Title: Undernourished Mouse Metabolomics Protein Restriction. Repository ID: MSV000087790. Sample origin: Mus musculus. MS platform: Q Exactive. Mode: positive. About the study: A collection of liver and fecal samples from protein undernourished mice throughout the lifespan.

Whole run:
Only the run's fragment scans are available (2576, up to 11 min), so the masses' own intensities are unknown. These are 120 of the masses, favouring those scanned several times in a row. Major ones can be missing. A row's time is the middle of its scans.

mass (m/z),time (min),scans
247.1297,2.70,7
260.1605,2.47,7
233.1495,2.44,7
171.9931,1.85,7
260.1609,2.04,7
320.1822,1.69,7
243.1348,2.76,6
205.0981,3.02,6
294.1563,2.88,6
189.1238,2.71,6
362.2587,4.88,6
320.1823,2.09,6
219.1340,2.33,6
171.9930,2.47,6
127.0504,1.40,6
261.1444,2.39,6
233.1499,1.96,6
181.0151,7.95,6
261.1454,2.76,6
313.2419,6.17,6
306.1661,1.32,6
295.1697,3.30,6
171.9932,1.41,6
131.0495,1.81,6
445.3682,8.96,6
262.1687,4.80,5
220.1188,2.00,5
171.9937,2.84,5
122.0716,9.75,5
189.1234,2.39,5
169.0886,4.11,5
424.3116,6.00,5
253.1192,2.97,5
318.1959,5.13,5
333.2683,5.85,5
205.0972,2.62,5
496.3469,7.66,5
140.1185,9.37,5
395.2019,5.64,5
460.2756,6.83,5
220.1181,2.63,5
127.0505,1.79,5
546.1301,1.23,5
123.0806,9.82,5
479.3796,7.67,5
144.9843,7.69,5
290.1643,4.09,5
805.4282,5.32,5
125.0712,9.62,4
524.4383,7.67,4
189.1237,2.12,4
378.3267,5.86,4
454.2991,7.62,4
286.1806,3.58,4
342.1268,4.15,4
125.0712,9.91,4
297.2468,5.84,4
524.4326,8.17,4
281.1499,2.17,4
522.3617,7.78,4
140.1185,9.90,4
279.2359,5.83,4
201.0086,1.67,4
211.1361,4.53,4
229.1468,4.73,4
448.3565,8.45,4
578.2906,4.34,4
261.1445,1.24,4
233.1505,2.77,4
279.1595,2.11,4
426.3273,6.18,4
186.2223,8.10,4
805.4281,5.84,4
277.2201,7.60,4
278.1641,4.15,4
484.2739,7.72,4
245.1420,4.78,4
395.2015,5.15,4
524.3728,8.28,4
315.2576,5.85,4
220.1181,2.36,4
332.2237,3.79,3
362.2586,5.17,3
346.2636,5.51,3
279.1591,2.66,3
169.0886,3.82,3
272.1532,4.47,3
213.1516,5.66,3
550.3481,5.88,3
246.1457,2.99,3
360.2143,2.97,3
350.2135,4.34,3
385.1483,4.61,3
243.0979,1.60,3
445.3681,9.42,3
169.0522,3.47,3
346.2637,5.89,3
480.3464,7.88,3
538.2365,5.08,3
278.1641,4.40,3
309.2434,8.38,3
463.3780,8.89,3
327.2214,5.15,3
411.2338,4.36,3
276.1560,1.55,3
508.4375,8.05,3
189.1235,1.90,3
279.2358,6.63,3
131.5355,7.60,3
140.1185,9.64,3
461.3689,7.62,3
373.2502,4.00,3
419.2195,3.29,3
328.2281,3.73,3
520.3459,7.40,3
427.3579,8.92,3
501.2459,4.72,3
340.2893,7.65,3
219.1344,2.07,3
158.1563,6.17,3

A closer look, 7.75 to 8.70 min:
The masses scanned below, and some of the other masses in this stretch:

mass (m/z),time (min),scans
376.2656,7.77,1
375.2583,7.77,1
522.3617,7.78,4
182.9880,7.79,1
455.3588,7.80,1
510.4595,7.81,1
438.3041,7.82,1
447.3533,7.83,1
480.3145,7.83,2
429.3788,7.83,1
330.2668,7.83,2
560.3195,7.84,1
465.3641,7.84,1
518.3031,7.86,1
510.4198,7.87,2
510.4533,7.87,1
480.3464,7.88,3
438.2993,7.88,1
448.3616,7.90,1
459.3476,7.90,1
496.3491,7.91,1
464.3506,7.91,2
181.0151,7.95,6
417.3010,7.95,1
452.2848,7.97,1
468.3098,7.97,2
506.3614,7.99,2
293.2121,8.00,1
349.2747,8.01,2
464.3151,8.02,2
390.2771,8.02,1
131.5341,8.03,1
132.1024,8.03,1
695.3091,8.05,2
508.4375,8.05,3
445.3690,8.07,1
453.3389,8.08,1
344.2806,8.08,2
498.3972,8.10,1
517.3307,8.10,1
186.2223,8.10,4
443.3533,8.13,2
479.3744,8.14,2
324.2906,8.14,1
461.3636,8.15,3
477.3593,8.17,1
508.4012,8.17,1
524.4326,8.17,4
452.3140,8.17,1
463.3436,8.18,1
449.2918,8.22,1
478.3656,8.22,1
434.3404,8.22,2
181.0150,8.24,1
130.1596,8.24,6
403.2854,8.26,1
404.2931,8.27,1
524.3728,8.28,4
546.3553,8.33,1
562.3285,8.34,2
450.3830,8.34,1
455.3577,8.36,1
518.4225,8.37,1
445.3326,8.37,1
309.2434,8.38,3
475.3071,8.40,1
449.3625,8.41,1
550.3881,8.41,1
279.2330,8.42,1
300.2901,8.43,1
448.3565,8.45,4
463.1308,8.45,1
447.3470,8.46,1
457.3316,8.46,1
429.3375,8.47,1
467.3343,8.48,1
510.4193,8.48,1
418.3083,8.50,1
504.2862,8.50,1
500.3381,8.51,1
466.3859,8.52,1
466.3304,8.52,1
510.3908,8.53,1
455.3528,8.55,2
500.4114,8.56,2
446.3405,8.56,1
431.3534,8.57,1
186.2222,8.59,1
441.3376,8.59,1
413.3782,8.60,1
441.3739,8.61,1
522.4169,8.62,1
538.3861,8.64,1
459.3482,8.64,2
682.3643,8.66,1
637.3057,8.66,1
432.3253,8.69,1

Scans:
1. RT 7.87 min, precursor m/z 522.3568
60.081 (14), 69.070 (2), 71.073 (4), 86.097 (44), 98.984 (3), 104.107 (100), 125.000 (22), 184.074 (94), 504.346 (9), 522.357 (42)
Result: [M+H]+ of LPC 18:1, C26H52NO7P (rule-based lipid annotation).
Peaks:
- 60.081: C3H10N+
- 86.097: C5H12N+
- 104.107: C5H14NO+
- 125.000: C2H6O4P+
- 184.074: C5H15NO4P+
- 504.346: C26H51NO6P+ (loss of H2O)
- 522.357: C26H53NO7P+ precursor

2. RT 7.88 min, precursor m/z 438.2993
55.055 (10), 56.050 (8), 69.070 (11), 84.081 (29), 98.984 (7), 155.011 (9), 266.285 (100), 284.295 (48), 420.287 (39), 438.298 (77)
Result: Level 3: C21H44NO6P | [M+H]+ | LPE O-16:1 or isomer. (ether lysophosphatidylethanolamine).
Peaks:
- 84.081: C5H10N+
- 98.984: H4O4P+
- 155.011: C3H8O5P+
- 266.285: C18H36N+
- 284.295: C18H38NO+
- 420.287: C21H43NO5P+ (loss of H2O)
- 438.298: C21H45NO6P+ precursor

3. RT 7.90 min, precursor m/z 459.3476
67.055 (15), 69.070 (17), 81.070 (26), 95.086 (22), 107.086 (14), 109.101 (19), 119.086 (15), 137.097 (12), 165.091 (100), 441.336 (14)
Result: Ion formula C29H47O4+; adduct and structure open. Likely class: Prenol lipids.
Peaks:
- 67.055: C5H7+
- 69.070: C5H9+
- 81.070: C6H9+
- 95.086: C7H11+
- 107.086: C8H11+
- 109.101: C8H13+
- 119.086: C9H11+
- 137.097: C9H13O+
- 165.091: C10H13O2+
- 441.336: C29H45O3+ (loss of H2O)

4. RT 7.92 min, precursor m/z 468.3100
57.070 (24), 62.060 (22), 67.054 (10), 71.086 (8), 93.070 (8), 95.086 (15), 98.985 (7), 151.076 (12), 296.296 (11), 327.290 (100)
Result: [M+H]+ of LPE 17:0, C22H46NO7P (rule-based lipid annotation).
Peaks:
- 57.070: C4H9+
- 62.060: C2H8NO+
- 67.054: C5H7+
- 71.086: C5H11+
- 93.070: C7H9+
- 95.086: C7H11+
- 98.985: H4O4P+
- 151.076: C9H11O2+
- 296.296: C19H38NO+
- 327.290: C20H39O3+

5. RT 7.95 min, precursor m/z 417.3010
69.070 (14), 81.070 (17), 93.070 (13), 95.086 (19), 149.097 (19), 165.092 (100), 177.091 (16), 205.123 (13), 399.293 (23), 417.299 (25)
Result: Ion formula C26H41O4+; adduct and structure open. Likely class: Prenol lipids.
Peaks:
- 69.070: C5H9+
- 81.070: C6H9+
- 93.070: C7H9+
- 95.086: C7H11+
- 149.097: C10H13O+
- 165.092: C10H13O2+
- 177.091: C11H13O2+
- 205.123: C13H17O2+
- 399.293: C26H39O3+ (loss of H2O)
- 417.299: C26H41O4+ precursor

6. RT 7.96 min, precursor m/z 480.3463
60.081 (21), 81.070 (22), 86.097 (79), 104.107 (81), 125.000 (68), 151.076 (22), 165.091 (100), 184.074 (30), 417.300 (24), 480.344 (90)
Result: C24H51NO6P+; most likely C24H50NO6P as [M+H]+. No structure assigned. Likely class: Glycerophospholipids.
Peaks:
- 60.081: C3H10N+
- 81.070: C6H9+
- 86.097: C5H12N+
- 104.107: C5H14NO+
- 125.000: C2H6O4P+
- 151.076: C9H11O2+
- 165.091: C10H13O2+
- 184.074: C5H15NO4P+
- 480.344: C24H51NO6P+ precursor

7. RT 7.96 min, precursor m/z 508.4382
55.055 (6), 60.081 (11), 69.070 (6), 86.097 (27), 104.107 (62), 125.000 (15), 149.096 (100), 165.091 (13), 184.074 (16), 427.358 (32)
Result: Ion formula C31H58NO4+; adduct and structure open. Likely class: Prenol lipids. This scan alone may not settle the call.
Peaks:
- 55.055: C4H7+
- 69.070: C5H9+
- 149.096: C10H13O+
- 165.091: C10H13O2+
- 427.358: C29H47O2+

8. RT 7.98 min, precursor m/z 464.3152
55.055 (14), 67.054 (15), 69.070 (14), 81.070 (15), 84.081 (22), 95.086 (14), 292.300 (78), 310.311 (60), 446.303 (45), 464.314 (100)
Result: C23H47NO6P+; most likely C23H46NO6P as [M+H]+. No structure assigned. Likely class: Glycerophospholipids.
Chance of each structure for C23H46NO6P [M+H]+:
- CCCCCC=CCC=CCCCCCCCCNCCOP(=O)(O)OCC(O)CO (in silico) (13%)
- other (87%)
Peaks:
- 55.055: C4H7+
- 67.054: C5H7+
- 69.070: C5H9+
- 81.070: C6H9+
- 84.081: C5H10N+
- 95.086: C7H11+
- 292.300: C20H38N+
- 310.311: C20H40NO+
- 446.303: C23H45NO5P+ (loss of H2O)
- 464.314: C23H47NO6P+ precursor

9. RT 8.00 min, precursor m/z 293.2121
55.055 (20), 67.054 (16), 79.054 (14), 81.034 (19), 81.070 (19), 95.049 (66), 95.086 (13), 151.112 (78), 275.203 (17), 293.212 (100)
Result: Ion formula C18H29O3+; adduct and structure open.
Peaks:
- 55.055: C4H7+
- 67.054: C5H7+
- 79.054: C6H7+
- 81.034: C5H5O+
- 81.070: C6H9+
- 95.049: C6H7O+
- 95.086: C7H11+
- 151.112: C10H15O+
- 275.203: C18H27O2+ (loss of H2O)
- 293.212: C18H29O3+ precursor

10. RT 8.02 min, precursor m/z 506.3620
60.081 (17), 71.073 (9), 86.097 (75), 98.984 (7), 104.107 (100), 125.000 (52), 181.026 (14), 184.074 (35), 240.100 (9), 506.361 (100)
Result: C26H53NO6P+; most likely C26H52NO6P as [M+H]+. No structure assigned. Likely class: Glycerophospholipids.
Peaks:
- 60.081: C3H10N+
- 86.097: C5H12N+
- 98.984: H4O4P+
- 104.107: C5H14NO+
- 125.000: C2H6O4P+
- 181.026: C5H10O5P+
- 184.074: C5H15NO4P+
- 240.100: C8H19NO5P+
- 506.361: C26H53NO6P+ precursor

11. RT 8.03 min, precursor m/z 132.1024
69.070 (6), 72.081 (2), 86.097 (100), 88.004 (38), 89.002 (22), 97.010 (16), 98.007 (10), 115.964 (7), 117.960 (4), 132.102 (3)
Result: C6H14NO2+; most likely C6H13NO2 as [M+H]+. No structure assigned. Likely class: Carboxylic acids and derivatives.
Chance of each structure for C6H13NO2 [M+H]+:
- Leucine, CC(C)CC(N)C(=O)O (13%)
- Isoleucine, CCC(C)C(N)C(=O)O (6%)
- Norleucine, CCCCC(N)C(=O)O (4%)
- other (77%)
Peaks:
- 69.070: C5H9+ (loss of CH5NO2)
- 86.097: C5H12N+ (loss of CH2O2)
- 132.102: C6H14NO2+ precursor

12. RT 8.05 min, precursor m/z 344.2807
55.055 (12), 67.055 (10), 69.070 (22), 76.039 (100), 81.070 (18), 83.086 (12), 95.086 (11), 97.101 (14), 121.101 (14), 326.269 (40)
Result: Ion formula C19H38NO4+; adduct and structure open. Likely class: Carboxylic acids and derivatives.
Peaks:
- 55.055: C4H7+
- 67.055: C5H7+
- 69.070: C5H9+
- 76.039: C2H6NO2+
- 81.070: C6H9+
- 83.086: C6H11+
- 95.086: C7H11+
- 97.101: C7H13+
- 121.101: C9H13+
- 326.269: C19H36NO3+ (loss of H2O)

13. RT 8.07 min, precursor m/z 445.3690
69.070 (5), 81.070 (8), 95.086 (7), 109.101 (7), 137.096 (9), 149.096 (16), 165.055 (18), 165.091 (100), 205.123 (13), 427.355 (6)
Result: Ion formula C29H49O3+; adduct and structure open. Likely class: Prenol lipids.
Peaks:
- 69.070: C5H9+
- 81.070: C6H9+
- 95.086: C7H11+
- 109.101: C8H13+
- 137.096: C9H13O+
- 149.096: C10H13O+
- 165.055: C9H9O3+
- 165.091: C10H13O2+
- 205.123: C13H17O2+
- 427.355: C29H47O2+ (loss of H2O)

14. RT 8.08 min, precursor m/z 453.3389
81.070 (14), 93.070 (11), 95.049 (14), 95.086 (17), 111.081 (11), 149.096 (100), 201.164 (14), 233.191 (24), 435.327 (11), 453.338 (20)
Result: Ion formula C30H45O3+; adduct and structure open.
Peaks:
- 81.070: C6H9+
- 93.070: C7H9+
- 95.049: C6H7O+
- 95.086: C7H11+
- 111.081: C7H11O+
- 149.096: C10H13O+
- 201.164: C15H21+
- 233.191: C16H25O+
- 435.327: C30H43O2+ (loss of H2O)
- 453.338: C30H45O3+ precursor

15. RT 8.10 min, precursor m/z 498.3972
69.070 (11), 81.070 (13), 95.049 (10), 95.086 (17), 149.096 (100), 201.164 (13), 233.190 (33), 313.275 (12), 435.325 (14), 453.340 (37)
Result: Tentative composition C25H56NO8+. This scan alone may not settle the call.
Chance of each structure for C25H52O8 [M+NH4]+:
- CCCCCCCCCCOCC(C)OCCOCCOCCOCCOCCOCCO (20%)
- CCCCCCCCCCCOCCOCCOCCOCCOCCOCCOCCO (7%)
- other (73%)
Peaks:
- 69.070: C5H9+
- 81.070: C6H9+
- 95.049: C6H7O+
- 95.086: C7H11+
- 149.096: C10H13O+
- 201.164: C15H21+
- 233.190: C16H25O+
- 453.340: C23H49O8+ (loss of C2H7N)

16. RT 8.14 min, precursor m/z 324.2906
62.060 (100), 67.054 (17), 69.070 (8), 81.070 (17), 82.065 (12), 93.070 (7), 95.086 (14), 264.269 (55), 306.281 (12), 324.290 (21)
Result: [M+H]+ of NAE 18:2, C20H37NO2 (rule-based lipid annotation).
Peaks:
- 62.060: C2H8NO+
- 67.054: C5H7+
- 69.070: C5H9+
- 81.070: C6H9+
- 82.065: C5H8N+
- 93.070: C7H9+
- 95.086: C7H11+
- 264.269: C18H34N+ (loss of C2H4O2)
- 306.281: C20H36NO+ (loss of H2O)
- 324.290: C20H38NO2+ precursor

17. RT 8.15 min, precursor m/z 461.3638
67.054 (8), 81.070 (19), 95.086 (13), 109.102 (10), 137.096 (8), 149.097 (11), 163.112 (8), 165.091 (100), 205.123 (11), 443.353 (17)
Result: Ion formula C29H49O4+; adduct and structure open.
Peaks:
- 67.054: C5H7+
- 81.070: C6H9+
- 95.086: C7H11+
- 109.102: C8H13+
- 137.096: C9H13O+
- 149.097: C10H13O+
- 163.112: C11H15O+
- 165.091: C10H13O2+
- 205.123: C13H17O2+
- 443.353: C29H47O3+ (loss of H2O)

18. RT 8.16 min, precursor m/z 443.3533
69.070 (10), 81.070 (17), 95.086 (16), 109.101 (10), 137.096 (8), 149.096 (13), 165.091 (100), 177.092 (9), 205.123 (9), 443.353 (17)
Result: Ion formula C29H47O3+; adduct and structure open. Likely class: Prenol lipids.
Peaks:
- 69.070: C5H9+
- 81.070: C6H9+
- 95.086: C7H11+
- 109.101: C8H13+
- 137.096: C9H13O+
- 149.096: C10H13O+
- 165.091: C10H13O2+
- 177.092: C11H13O2+
- 205.123: C13H17O2+
- 443.353: C29H47O3+ precursor

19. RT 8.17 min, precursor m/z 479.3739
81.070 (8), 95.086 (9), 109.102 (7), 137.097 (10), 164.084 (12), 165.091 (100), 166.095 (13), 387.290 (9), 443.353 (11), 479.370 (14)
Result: C29H51O5+; most likely C29H50O5 as [M+H]+. No structure assigned. Likely class: Prenol lipids.
Peaks:
- 81.070: C6H9+
- 95.086: C7H11+
- 109.102: C8H13+
- 137.097: C9H13O+
- 164.084: C10H12O2+•
- 165.091: C10H13O2+
- 443.353: C29H47O3+ (loss of 2 H2O)
- 479.370: C29H51O5+ precursor

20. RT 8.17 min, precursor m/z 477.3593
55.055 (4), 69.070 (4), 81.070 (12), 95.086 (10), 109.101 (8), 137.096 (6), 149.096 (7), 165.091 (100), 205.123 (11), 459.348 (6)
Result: Ion formula C29H49O5+; adduct and structure open.
Peaks:
- 55.055: C4H7+
- 69.070: C5H9+
- 81.070: C6H9+
- 95.086: C7H11+
- 109.101: C8H13+
- 137.096: C9H13O+
- 149.096: C10H13O+
- 165.091: C10H13O2+
- 205.123: C13H17O2+
- 459.348: C29H47O4+ (loss of H2O)

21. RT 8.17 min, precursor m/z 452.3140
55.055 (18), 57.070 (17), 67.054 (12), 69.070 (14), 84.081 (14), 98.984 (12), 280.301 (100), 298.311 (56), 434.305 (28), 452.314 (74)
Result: [M+H]+ of LPE O-17:1, C22H46NO6P.
Peaks:
- 55.055: C4H7+
- 57.070: C4H9+
- 67.054: C5H7+
- 69.070: C5H9+
- 84.081: C5H10N+
- 98.984: H4O4P+
- 280.301: C19H38N+
- 298.311: C19H40NO+
- 434.305: C22H45NO5P+ (loss of H2O)
- 452.314: C22H47NO6P+ precursor

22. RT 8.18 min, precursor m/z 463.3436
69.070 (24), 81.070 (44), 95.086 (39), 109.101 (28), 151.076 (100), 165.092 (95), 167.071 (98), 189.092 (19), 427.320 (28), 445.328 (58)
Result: Ion formula C28H47O5+; adduct and structure open. Likely class: Prenol lipids.
Peaks:
- 69.070: C5H9+
- 81.070: C6H9+
- 95.086: C7H11+
- 109.101: C8H13+
- 151.076: C9H11O2+
- 165.092: C10H13O2+
- 167.071: C9H11O3+
- 189.092: C12H13O2+
- 427.320: C28H43O3+ (loss of 2 H2O)

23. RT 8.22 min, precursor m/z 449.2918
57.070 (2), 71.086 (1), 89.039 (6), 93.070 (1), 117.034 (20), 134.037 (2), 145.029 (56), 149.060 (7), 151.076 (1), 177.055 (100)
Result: C26H41O6+; most likely C26H40O6 as [M+H]+. No structure assigned.
Chance of each structure for C26H40O6 [M+H]+:
- 16-feruloyloxypalmitic acid, COc1cc(C=CC(=O)OCCCCCCCCCCCCCCCC(=O)O)ccc1O (48%)
- COC(=O)CCCCCCCCCCCCCCOC(=O)C=Cc1ccc(O)c(OC)c1 (in silico) (3%)
- other (49%)
Peaks:
- 89.039: C7H5+
- 117.034: C8H5O+
- 145.029: C9H5O2+
- 149.060: C9H9O2+
- 177.055: C10H9O3+

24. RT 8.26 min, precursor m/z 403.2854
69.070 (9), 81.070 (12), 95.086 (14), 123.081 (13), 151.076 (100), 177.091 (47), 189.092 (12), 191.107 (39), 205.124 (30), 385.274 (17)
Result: Ion formula C25H39O4+; adduct and structure open. Likely class: Prenol lipids.
Peaks:
- 69.070: C5H9+
- 81.070: C6H9+
- 95.086: C7H11+
- 123.081: C8H11O+
- 151.076: C9H11O2+
- 177.091: C11H13O2+
- 189.092: C12H13O2+
- 191.107: C12H15O2+
- 205.124: C13H17O2+
- 385.274: C25H37O3+ (loss of H2O)

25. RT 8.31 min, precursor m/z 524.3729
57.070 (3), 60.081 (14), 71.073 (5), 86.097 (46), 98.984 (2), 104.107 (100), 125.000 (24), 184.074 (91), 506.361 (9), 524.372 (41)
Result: Level 3: LPC 18:0 | C26H54NO7P | [M+H]+.
Peaks:
- 60.081: C3H10N+
- 86.097: C5H12N+
- 104.107: C5H14NO+
- 125.000: C2H6O4P+
- 184.074: C5H15NO4P+
- 506.361: C26H53NO6P+ (loss of H2O)
- 524.372: C26H55NO7P+ precursor

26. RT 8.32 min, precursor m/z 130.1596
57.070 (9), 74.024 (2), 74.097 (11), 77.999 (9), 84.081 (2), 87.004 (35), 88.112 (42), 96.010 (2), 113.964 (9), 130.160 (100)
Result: Ion formula C8H20N+; adduct and structure open. Likely class: Organonitrogen compounds. May be an in-source fragment.
Peaks:
- 57.070: C4H9+ (loss of C4H11N)
- 74.097: C4H12N+ (loss of C4H8)
- 88.112: C5H14N+ (loss of C3H6)
- 130.160: C8H20N+ precursor

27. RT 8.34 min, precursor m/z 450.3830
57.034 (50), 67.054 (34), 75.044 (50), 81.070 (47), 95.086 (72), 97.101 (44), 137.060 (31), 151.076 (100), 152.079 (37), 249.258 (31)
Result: C24H52NO6+; most likely C24H48O6 as [M+NH4]+. No structure assigned.
Peaks:
- 57.034: C3H5O+
- 67.054: C5H7+
- 75.044: C3H7O2+
- 81.070: C6H9+
- 95.086: C7H11+
- 97.101: C7H13+
- 137.060: C8H9O2+
- 151.076: C9H11O2+

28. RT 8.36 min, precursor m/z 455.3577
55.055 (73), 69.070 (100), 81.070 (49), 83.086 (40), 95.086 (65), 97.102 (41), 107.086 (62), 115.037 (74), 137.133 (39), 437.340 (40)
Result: Low-mass fragments fit 137.133 C10H17+, 107.086 C8H11+, 97.102 C7H13+, 95.086 C7H11+, 83.086 C6H11+, 81.070 C6H9+, 69.070 C5H9+, 55.055 C4H7+.

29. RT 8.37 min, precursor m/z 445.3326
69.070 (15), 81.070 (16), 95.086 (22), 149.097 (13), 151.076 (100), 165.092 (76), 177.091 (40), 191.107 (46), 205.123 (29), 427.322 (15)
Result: Ion formula C28H45O4+; adduct and structure open. Likely class: Prenol lipids.
Peaks:
- 69.070: C5H9+
- 81.070: C6H9+
- 95.086: C7H11+
- 149.097: C10H13O+
- 151.076: C9H11O2+
- 165.092: C10H13O2+
- 177.091: C11H13O2+
- 191.107: C12H15O2+
- 205.123: C13H17O2+
- 427.322: C28H43O3+ (loss of H2O)

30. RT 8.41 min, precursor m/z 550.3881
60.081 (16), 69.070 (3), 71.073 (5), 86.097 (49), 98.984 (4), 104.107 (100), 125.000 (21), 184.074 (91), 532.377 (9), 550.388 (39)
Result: Fragments are those of a lysophosphatidylcholine. Mass fits LPC 20:1, C28H56NO7P, as [M+H]+. The chain is known only by its carbons and double bonds.
Peaks:
- 60.081: C3H10N+
- 86.097: C5H12N+
- 104.107: C5H14NO+
- 125.000: C2H6O4P+
- 184.074: C5H15NO4P+
- 532.377: C28H55NO6P+ (loss of H2O)
- 550.388: C28H57NO7P+ precursor

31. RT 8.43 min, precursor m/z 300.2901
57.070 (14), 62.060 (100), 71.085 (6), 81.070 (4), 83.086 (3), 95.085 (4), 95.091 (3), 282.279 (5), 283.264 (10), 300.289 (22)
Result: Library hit: Palmitoylethanolamide; C18H37NO2; [M+H]+; CCCCCCCCCCCCCCCC(=O)NCCO. In shorthand, NAE 16:0. Chain, branch and double-bond positions are not determined.
Peaks:
- 57.070: C4H9+
- 62.060: C2H8NO+
- 71.085: C5H11+
- 81.070: C6H9+
- 83.086: C6H11+
- 95.085: C7H11+
- 282.279: C18H36NO+ (loss of H2O)
- 283.264: C18H35O2+ (loss of NH3)
- 300.289: C18H38NO2+ precursor

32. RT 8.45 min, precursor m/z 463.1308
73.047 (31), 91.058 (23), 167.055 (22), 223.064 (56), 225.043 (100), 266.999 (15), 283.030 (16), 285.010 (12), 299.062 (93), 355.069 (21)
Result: Reads as siloxane background ion.

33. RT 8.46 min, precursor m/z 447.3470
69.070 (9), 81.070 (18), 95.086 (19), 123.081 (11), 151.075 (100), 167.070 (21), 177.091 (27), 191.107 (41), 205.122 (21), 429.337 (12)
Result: Ion formula C28H47O4+; adduct and structure open. Likely class: Prenol lipids.
Peaks:
- 69.070: C5H9+
- 81.070: C6H9+
- 95.086: C7H11+
- 123.081: C8H11O+
- 151.075: C9H11O2+
- 167.070: C9H11O3+
- 177.091: C11H13O2+
- 191.107: C12H15O2+
- 205.122: C13H17O2+
- 429.337: C28H45O3+ (loss of H2O)

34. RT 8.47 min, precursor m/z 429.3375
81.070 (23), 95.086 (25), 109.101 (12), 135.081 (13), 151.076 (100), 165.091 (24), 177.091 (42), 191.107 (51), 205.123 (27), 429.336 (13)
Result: Ion formula C28H45O3+; adduct and structure open. Likely class: Prenol lipids.
Chance of each structure:
- 13'-Carboxy-gamma-tocopherol, Cc1c(O)cc2c(c1C)OC(C)(CCCC(C)CCCC(C)CCCC(C)C(=O)O)CC2 as [M+H-H2O]+ (14%)
- CC(C)=CCCC(C)=CCCC(C)=CCCC(C)(O)CCc1cc(O)c(C)c(C)c1O as [M+H]+ (5%)
- CC(C)=CCCC(C)=CCCC(C)=CCCC(C)(O)CCc1c(C)c(O)cc(C)c1O as [M+H]+ (4%)
- other (77%)
Peaks:
- 81.070: C6H9+
- 95.086: C7H11+
- 109.101: C8H13+
- 135.081: C9H11O+
- 151.076: C9H11O2+
- 165.091: C10H13O2+
- 177.091: C11H13O2+
- 191.107: C12H15O2+
- 205.123: C13H17O2+
- 429.336: C28H45O3+ precursor

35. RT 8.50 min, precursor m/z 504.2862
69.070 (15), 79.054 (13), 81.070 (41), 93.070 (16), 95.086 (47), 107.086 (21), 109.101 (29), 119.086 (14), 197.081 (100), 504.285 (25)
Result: Ion formula C23H48KNO6P+; adduct and structure open. Likely class: Glycerophospholipids. This ion alone may not settle the call.
Peaks:
- 69.070: C5H9+
- 79.054: C6H7+
- 81.070: C6H9+
- 93.070: C7H9+
- 95.086: C7H11+
- 107.086: C8H11+
- 109.101: C8H13+
- 119.086: C9H11+
- 504.285: C23H48KNO6P+ precursor

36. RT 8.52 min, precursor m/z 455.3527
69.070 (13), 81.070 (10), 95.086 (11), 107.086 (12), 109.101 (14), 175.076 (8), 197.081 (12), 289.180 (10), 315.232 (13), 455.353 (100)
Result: Ion formula C30H47O3+; adduct and structure open.
Peaks:
- 69.070: C5H9+
- 81.070: C6H9+
- 95.086: C7H11+
- 107.086: C8H11+
- 109.101: C8H13+
- 175.076: C11H11O2+
- 289.180: C18H25O3+
- 315.232: C21H31O2+
- 455.353: C30H47O3+ precursor

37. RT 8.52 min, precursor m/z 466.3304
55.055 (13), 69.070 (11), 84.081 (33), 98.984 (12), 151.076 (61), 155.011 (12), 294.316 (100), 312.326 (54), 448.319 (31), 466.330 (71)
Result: C23H49NO6P+; most likely C23H48NO6P as [M+H]+. No structure assigned. Likely class: Glycerophospholipids.
Peaks:
- 55.055: C4H7+
- 69.070: C5H9+
- 84.081: C5H10N+
- 98.984: H4O4P+
- 151.076: C9H11O2+
- 155.011: C3H8O5P+
- 294.316: C20H40N+
- 312.326: C20H42NO+
- 448.319: C23H47NO5P+ (loss of H2O)
- 466.330: C23H49NO6P+ precursor

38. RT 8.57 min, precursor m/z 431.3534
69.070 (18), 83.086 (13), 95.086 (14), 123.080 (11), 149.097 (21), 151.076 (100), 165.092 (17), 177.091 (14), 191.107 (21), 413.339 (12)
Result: Ion formula C28H47O3+; adduct and structure open. Likely class: Prenol lipids.
Peaks:
- 69.070: C5H9+
- 83.086: C6H11+
- 95.086: C7H11+
- 123.080: C8H11O+
- 149.097: C10H13O+
- 151.076: C9H11O2+
- 165.092: C10H13O2+
- 177.091: C11H13O2+
- 191.107: C12H15O2+
- 413.339: C28H45O2+ (loss of H2O)

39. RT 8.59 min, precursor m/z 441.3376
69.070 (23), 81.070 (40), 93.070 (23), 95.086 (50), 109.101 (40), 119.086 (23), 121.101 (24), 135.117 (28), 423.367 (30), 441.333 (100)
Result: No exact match. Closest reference: a known compound, C=C(C)C1CCC2(COC(C)=O)CCC3(C)C(CCC4C5(C)CCC(=O)C(C)(C)C5CCC43C)C12 ([M+H]+ 483.3833), shifted by -42.0470 (-C3H6). Likely C29H44O3, observed as [M+H]+. The scaffold is a hypothesis.
Peaks:
- 69.070: C5H9+
- 81.070: C6H9+
- 93.070: C7H9+
- 95.086: C7H11+
- 109.101: C8H13+
- 119.086: C9H11+
- 121.101: C9H13+
- 135.117: C10H15+
- 441.333: C29H45O3+ precursor

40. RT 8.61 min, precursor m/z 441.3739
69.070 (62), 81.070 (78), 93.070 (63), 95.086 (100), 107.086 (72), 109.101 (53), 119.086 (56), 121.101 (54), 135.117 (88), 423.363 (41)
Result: Ion formula C30H49O2+; adduct and structure open. Likely class: Prenol lipids.
Peaks:
- 69.070: C5H9+
- 81.070: C6H9+
- 93.070: C7H9+
- 95.086: C7H11+
- 107.086: C8H11+
- 109.101: C8H13+
- 119.086: C9H11+
- 121.101: C9H13+
- 135.117: C10H15+
- 423.363: C30H47O+ (loss of H2O)

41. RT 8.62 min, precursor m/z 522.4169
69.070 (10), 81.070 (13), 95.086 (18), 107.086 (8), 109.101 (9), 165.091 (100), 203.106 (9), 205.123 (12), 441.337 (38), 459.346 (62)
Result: C31H56NO5+; most likely C31H52O5 as [M+NH4]+. No structure assigned. Likely class: Prenol lipids.
Peaks:
- 69.070: C5H9+
- 81.070: C6H9+
- 95.086: C7H11+
- 107.086: C8H11+
- 109.101: C8H13+
- 165.091: C10H13O2+
- 203.106: C13H15O2+
- 205.123: C13H17O2+
- 441.337: C29H45O3+
- 459.346: C29H47O4+

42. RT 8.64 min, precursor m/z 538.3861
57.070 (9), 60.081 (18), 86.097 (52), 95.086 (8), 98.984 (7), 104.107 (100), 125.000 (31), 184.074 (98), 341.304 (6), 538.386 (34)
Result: LPC 19:0, C27H56NO7P, [M+H]+; lysophosphatidylcholine by its class-specific fragments.
Peaks:
- 57.070: C4H9+
- 60.081: C3H10N+
- 86.097: C5H12N+
- 95.086: C7H11+
- 98.984: H4O4P+
- 104.107: C5H14NO+
- 125.000: C2H6O4P+
- 184.074: C5H15NO4P+
- 341.304: C21H41O3+
- 538.386: C27H57NO7P+ precursor

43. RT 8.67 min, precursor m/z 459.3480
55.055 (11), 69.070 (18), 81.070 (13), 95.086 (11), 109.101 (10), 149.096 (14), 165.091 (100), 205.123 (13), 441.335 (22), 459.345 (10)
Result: Ion formula C29H47O4+; adduct and structure open.
Peaks:
- 55.055: C4H7+
- 69.070: C5H9+
- 81.070: C6H9+
- 95.086: C7H11+
- 109.101: C8H13+
- 149.096: C10H13O+
- 165.091: C10H13O2+
- 205.123: C13H17O2+
- 441.335: C29H45O3+ (loss of H2O)
- 459.345: C29H47O4+ precursor

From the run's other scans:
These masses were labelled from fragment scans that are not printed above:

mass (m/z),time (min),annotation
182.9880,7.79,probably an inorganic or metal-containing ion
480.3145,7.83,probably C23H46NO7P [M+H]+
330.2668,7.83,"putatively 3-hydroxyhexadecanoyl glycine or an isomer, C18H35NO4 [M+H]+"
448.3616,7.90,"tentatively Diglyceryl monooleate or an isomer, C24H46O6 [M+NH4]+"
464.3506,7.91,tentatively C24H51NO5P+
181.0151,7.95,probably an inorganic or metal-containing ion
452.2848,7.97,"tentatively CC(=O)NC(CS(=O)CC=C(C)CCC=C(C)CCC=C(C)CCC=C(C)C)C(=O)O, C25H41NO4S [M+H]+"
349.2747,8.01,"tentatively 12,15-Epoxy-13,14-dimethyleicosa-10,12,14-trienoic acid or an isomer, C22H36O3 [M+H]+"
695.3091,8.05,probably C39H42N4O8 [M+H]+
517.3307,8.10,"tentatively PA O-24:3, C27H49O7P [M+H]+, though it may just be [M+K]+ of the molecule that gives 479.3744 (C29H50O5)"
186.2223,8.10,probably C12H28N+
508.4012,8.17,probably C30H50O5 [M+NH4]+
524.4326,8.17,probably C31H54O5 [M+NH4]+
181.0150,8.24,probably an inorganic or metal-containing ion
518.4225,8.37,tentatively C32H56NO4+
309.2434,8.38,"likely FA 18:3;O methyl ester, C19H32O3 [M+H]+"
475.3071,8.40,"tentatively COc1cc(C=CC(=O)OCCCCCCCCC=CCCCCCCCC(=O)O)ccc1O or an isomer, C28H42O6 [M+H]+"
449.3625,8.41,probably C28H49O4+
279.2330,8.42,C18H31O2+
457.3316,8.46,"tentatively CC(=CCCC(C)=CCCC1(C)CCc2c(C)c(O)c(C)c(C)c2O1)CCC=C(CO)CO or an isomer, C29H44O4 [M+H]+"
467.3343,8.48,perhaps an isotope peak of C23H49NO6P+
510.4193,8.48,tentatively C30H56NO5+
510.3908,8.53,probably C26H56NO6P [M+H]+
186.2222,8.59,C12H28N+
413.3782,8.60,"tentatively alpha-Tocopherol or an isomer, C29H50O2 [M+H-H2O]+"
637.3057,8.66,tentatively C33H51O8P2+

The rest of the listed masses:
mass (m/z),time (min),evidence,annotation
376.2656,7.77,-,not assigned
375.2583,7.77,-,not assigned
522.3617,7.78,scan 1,"LPC 18:1, C26H52NO7P [M+H]+"
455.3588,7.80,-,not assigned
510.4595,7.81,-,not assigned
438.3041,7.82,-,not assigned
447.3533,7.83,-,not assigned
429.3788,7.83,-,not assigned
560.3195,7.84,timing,probably [M+K]+ of the molecule that gives 522.3617 (LPC 18:1)
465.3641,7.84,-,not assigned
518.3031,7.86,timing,probably [M+K]+ of the molecule that gives 480.3464 (C24H50NO6P)
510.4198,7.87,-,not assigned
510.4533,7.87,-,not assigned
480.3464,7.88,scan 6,probably C24H50NO6P [M+H]+
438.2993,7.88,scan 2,"tentatively LPE O-16:1 or an isomer, C21H44NO6P [M+H]+"
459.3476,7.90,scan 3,C29H47O4+
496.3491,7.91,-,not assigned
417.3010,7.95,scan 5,C26H41O4+
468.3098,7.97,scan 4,"LPE 17:0, C22H46NO7P [M+H]+"
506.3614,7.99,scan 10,probably C26H52NO6P [M+H]+
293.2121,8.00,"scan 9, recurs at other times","C18H29O3+ (perhaps background, or a peak's tail)"
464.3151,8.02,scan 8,probably C23H46NO6P [M+H]+
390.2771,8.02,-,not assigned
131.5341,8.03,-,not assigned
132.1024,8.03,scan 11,probably C6H13NO2 [M+H]+
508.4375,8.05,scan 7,probably C31H58NO4+
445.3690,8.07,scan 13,C29H49O3+
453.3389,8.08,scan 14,C30H45O3+
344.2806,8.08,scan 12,C19H38NO4+
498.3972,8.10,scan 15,tentatively C25H56NO8+
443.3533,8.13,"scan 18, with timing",probably [M+H-2H2O]+ of the molecule that gives 479.3744 (C29H50O5)
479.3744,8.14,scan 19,probably C29H50O5 [M+H]+
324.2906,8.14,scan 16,"NAE 18:2, C20H37NO2 [M+H]+"
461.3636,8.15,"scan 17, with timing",probably [M+H-H2O]+ of the molecule that gives 479.3744 (C29H50O5)
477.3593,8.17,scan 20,C29H49O5+
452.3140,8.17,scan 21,"LPE O-17:1, C22H46NO6P [M+H]+"
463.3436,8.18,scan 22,C28H47O5+
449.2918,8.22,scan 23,probably C26H40O6 [M+H]+
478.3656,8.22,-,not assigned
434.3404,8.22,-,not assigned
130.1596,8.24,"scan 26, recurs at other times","C8H20N+ (perhaps background, or a peak's tail)"
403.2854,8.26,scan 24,C25H39O4+
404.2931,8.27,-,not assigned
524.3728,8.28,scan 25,"LPC 18:0, C26H54NO7P [M+H]+"
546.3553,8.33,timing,probably [M+Na]+ of the molecule that gives 524.3728 (LPC 18:0)
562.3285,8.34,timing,probably [M+K]+ of the molecule that gives 524.3728 (LPC 18:0)
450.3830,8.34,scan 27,probably C24H48O6 [M+NH4]+
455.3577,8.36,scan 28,not assigned
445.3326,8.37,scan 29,C28H45O4+
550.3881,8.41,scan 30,"LPC 20:1, C28H56NO7P [M+H]+"
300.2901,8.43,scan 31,"putatively Palmitoylethanolamide or an isomer, C18H37NO2 [M+H]+"
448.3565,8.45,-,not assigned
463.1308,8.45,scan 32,probably a siloxane background ion
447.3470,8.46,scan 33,C28H47O4+
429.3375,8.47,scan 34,C28H45O3+
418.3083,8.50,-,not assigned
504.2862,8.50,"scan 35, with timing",probably [M+K]+ of the molecule that gives 466.3304 (C23H48NO6P)
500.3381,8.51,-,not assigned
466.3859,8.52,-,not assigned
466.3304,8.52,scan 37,probably C23H48NO6P [M+H]+
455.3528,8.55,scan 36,C30H47O3+
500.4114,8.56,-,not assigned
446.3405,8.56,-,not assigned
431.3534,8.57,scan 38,C28H47O3+
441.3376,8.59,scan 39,probably C29H44O3 [M+H]+
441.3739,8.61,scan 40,C30H49O2+
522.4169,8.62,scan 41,probably C31H52O5 [M+NH4]+
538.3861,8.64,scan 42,"LPC 19:0, C27H56NO7P [M+H]+"
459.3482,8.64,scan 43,C29H47O4+
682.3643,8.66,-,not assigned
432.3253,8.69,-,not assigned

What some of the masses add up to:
- At 7.78 min, 2 masses probably come from one molecule, LPC 18:1 (C26H52NO7P): 522.3617 [M+H]+ and 560.3195 [M+K]+.
- At 7.88 min, 2 masses probably come from one molecule, C24H50NO6P: 480.3464 [M+H]+ and 518.3031 [M+K]+.
- At 8.14 min, 3 masses probably come from one molecule, C29H50O5: 479.3744 [M+H]+, 461.3636 [M+H-H2O]+ and 443.3533 [M+H-2H2O]+.
- At 8.28 min, 3 masses probably come from one molecule, LPC 18:0 (C26H54NO7P): 524.3728 [M+H]+, 546.3553 [M+Na]+ and 562.3285 [M+K]+.
- At 8.52 min, 2 masses probably come from one molecule, C23H48NO6P: 466.3304 [M+H]+ and 504.2862 [M+K]+.